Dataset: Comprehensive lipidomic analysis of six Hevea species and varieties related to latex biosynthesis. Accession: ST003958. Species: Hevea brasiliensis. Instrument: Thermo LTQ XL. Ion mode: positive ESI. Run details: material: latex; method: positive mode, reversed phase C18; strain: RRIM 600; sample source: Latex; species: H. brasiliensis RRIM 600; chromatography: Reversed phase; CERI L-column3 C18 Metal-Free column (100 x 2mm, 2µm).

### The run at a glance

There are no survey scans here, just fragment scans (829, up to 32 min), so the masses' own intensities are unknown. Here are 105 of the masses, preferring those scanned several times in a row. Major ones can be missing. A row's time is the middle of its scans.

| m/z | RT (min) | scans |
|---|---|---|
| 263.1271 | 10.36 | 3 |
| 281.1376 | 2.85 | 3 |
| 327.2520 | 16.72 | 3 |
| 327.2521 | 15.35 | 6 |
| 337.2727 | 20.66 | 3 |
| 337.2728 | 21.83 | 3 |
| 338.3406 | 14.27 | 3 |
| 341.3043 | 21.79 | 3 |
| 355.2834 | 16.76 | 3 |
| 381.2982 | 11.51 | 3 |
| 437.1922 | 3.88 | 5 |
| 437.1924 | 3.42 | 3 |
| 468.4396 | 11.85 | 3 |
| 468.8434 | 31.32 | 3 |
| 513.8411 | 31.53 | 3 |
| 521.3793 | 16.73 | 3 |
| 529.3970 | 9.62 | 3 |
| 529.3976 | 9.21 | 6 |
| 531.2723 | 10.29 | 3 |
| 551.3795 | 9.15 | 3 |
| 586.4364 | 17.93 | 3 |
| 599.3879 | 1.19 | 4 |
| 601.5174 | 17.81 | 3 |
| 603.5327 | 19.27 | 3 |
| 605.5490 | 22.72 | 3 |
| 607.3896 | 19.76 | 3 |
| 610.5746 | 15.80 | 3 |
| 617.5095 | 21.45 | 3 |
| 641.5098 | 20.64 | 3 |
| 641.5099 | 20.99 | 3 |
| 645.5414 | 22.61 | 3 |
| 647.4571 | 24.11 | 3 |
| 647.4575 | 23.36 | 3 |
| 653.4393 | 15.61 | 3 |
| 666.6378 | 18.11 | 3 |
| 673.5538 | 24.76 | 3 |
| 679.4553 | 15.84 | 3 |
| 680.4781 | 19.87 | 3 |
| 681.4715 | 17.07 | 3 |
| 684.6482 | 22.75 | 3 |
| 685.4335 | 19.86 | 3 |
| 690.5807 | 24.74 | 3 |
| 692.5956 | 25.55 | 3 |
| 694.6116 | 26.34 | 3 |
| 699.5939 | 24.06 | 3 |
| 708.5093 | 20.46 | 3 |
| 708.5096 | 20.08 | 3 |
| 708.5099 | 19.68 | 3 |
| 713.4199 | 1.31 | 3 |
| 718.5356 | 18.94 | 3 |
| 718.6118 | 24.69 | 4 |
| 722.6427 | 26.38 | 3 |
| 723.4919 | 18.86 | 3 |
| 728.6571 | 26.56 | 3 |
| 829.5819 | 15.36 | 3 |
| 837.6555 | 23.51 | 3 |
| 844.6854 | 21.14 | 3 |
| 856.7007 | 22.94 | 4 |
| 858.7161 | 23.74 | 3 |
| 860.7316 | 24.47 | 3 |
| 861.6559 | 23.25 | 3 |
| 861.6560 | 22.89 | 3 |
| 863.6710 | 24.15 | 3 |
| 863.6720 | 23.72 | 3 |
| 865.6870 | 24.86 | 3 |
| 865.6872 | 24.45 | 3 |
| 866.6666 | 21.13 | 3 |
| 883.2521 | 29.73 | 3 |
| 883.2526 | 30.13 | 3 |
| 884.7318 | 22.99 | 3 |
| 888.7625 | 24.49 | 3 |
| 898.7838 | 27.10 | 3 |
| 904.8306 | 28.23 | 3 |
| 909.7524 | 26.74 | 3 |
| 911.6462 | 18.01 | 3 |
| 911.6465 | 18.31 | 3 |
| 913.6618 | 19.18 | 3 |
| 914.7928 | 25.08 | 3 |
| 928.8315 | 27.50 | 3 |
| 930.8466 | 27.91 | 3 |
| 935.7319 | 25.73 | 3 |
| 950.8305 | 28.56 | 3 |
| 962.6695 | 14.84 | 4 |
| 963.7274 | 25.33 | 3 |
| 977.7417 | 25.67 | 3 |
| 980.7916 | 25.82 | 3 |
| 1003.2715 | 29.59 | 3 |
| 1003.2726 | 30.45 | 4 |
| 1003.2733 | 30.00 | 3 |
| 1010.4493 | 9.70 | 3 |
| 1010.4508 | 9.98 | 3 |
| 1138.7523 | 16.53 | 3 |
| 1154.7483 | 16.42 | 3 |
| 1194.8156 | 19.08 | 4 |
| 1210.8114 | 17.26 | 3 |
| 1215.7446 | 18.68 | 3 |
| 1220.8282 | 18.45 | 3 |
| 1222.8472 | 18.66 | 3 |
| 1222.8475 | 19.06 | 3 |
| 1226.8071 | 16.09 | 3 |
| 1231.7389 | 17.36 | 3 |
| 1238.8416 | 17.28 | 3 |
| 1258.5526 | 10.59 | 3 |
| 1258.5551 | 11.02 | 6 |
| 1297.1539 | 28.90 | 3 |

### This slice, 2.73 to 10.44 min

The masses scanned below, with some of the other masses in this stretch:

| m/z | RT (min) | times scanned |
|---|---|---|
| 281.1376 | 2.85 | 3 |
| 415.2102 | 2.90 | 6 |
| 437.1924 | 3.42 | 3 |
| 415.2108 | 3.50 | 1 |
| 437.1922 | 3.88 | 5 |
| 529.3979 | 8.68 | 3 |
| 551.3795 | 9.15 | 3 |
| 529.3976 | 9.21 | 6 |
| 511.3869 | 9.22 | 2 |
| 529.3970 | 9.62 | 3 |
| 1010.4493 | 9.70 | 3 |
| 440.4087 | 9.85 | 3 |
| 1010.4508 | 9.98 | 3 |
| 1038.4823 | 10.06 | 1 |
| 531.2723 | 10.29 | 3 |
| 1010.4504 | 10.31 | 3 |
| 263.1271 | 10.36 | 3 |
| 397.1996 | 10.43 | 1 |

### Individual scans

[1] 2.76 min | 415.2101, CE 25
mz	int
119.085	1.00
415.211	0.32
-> Best ion formula, uncertain: C24H31O6+. Estimated probability 0.50.
Peaks:
m/z 119.085 C9H11+
m/z 415.211 precursor
Structure candidates for C24H32O7 [M+H-H2O]+, most likely first:
0.18 Schizandrin, COc1cc2c(c(OC)c1OC)-c1c(cc(OC)c(OC)c1OC)CC(C)(O)C(C)C2
0.82 something else

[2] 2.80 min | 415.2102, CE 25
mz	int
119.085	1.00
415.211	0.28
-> Best ion formula, uncertain: C24H31O6+. Estimated probability 0.54.
Peaks:
m/z 119.085 C9H11+
m/z 415.211 precursor
Structure candidates for C24H32O7 [M+H-H2O]+, most likely first:
0.36 Schizandrin, COc1cc2c(c(OC)c1OC)-c1c(cc(OC)c(OC)c1OC)CC(C)(O)C(C)C2
0.64 something else

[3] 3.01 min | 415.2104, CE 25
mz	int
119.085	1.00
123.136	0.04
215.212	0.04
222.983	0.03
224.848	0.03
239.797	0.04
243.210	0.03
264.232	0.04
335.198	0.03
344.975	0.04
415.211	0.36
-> Best ion formula, uncertain: C24H31O6+. Estimated probability 0.82.
Peaks:
m/z 119.085 C9H11+
m/z 415.211 precursor
Structure candidates, most likely first:
0.38 Schizandrin, COc1cc2c(c(OC)c1OC)-c1c(cc(OC)c(OC)c1OC)CC(C)(O)C(C)C2 as [M+H-H2O]+
0.05 Dimethyldibenzylidene sorbitol, Cc1ccc(C2OC3COC(c4ccc(C)c(C)c4)OC3C(C(O)CO)O2)cc1C as [M+H]+
0.57 something else

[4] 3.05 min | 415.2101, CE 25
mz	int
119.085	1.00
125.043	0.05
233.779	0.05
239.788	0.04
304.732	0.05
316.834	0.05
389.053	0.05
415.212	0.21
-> Best ion formula, uncertain: C24H31O6+. A better scan would help confirm this. Estimated probability 0.81.
Peaks:
m/z 119.085 C9H11+
m/z 125.043 C3H9O5+
m/z 415.212 precursor
Structure candidates, most likely first:
0.27 Schizandrin, COc1cc2c(c(OC)c1OC)-c1c(cc(OC)c(OC)c1OC)CC(C)(O)C(C)C2 as [M+H-H2O]+
0.04 Dimethyldibenzylidene sorbitol, Cc1ccc(C2OC3COC(c4ccc(C)c(C)c4)OC3C(C(O)CO)O2)cc1C as [M+H]+
0.69 something else

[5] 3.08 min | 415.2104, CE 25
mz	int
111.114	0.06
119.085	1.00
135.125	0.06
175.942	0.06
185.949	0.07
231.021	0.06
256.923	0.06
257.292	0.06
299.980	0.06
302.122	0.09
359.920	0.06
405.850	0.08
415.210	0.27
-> Best ion formula, uncertain: C24H31O6+. Estimated probability 0.59.
Peaks:
m/z 119.085 C9H11+
m/z 415.210 precursor
Structure candidates, most likely first:
0.29 Schizandrin, COc1cc2c(c(OC)c1OC)-c1c(cc(OC)c(OC)c1OC)CC(C)(O)C(C)C2 as [M+H-H2O]+
0.05 Dimethyldibenzylidene sorbitol, Cc1ccc(C2OC3COC(c4ccc(C)c(C)c4)OC3C(C(O)CO)O2)cc1C as [M+H]+
0.66 something else

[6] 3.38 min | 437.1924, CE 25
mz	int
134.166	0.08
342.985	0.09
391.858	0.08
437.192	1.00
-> Best ion formula, uncertain: C24H30NaO6+. This ion alone may not settle the call.

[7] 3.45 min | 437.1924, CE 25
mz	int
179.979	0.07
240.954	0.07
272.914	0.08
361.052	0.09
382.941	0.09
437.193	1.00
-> Best ion formula, uncertain: C24H30NaO6+. This ion alone may not settle the call.

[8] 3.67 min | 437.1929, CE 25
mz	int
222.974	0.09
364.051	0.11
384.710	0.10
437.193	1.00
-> Ion formula C24H30NaO6+; adduct and structure open. This ion alone may not settle the call.

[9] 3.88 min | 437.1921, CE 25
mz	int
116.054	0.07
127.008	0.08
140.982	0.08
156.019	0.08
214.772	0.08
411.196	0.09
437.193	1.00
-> Best ion formula, uncertain: C24H30NaO6+. This ion alone may not settle the call.

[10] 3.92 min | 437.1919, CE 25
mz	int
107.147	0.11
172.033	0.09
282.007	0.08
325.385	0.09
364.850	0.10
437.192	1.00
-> Best ion formula, uncertain: C24H30NaO6+. This ion alone may not settle the call.

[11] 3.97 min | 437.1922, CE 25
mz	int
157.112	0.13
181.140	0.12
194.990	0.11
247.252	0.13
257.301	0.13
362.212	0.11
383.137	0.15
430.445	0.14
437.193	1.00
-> Best ion formula, uncertain: C24H30NaO6+. This ion alone may not settle the call.

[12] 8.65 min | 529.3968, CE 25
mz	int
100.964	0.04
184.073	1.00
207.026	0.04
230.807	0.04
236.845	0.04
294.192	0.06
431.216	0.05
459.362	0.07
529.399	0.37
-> Formula candidates: C25H58N2O7P+ 0.15.

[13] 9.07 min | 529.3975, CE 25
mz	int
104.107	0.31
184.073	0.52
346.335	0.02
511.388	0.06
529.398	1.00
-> Formula candidates: C25H58N2O7P+ 0.74. Under C25H58N2O7P+: assigned ions: 184.073 C5H15NO4P+, 104.107 C5H14NO+.

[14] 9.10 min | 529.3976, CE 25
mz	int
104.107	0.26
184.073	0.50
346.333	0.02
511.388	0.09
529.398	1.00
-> Formula candidates: C25H58N2O7P+ 0.12.

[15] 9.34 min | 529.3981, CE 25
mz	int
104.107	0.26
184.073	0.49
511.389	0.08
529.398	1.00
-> Formula candidates: C25H58N2O7P+ 0.08.

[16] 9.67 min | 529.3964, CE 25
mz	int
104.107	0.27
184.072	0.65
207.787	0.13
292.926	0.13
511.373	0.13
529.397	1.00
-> Formula candidates: C25H58N2O7P+ 0.13.

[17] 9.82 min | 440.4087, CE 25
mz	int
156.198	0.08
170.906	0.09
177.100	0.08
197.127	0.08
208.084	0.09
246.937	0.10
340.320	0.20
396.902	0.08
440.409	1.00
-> Best ion formula, uncertain: C27H54NO3+. A better scan would help confirm this.

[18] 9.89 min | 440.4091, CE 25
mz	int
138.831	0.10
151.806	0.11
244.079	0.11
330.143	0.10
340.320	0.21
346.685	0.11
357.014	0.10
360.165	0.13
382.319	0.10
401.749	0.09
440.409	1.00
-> Best ion formula, uncertain: C27H54NO3+.

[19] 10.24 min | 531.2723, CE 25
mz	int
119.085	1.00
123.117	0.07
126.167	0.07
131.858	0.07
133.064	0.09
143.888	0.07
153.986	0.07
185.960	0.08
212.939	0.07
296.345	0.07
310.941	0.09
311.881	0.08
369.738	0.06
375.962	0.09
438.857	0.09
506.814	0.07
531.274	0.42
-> Best ion formula, uncertain: C33H39O6+. A better scan would help confirm this. Estimated probability 0.78.
Peaks:
m/z 119.085 C9H11+
m/z 133.064 C9H9O+
m/z 531.274 precursor

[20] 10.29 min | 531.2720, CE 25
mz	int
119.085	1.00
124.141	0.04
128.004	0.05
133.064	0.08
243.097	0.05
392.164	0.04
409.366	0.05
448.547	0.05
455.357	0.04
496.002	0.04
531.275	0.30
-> Best ion formula, uncertain: C33H39O6+. A better scan would help confirm this. Estimated probability 0.78.
Peaks:
m/z 119.085 C9H11+
m/z 133.064 C9H9O+
m/z 531.275 precursor

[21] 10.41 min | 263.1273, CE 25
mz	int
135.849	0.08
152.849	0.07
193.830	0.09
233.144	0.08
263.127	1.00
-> Best ion formula, uncertain: C15H19O4+.

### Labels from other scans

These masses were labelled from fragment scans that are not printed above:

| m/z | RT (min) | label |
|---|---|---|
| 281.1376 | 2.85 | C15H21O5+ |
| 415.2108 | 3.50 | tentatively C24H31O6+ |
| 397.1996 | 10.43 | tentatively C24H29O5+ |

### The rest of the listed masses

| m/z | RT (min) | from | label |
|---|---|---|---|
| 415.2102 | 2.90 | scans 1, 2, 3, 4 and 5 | tentatively C24H31O6+ |
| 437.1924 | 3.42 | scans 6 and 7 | tentatively C24H30NaO6+ |
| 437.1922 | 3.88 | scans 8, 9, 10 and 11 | probably C24H30NaO6+ |
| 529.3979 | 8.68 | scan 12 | unknown |
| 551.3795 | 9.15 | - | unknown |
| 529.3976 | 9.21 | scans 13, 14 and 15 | unknown |
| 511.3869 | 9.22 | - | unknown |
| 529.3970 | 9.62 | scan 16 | unknown |
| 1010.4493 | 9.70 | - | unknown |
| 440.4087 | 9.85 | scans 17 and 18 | tentatively C27H54NO3+ |
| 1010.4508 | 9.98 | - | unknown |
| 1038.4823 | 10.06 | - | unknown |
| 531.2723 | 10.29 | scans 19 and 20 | tentatively C33H39O6+ |
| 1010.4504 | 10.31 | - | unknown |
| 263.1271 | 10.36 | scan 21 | tentatively C15H19O4+ |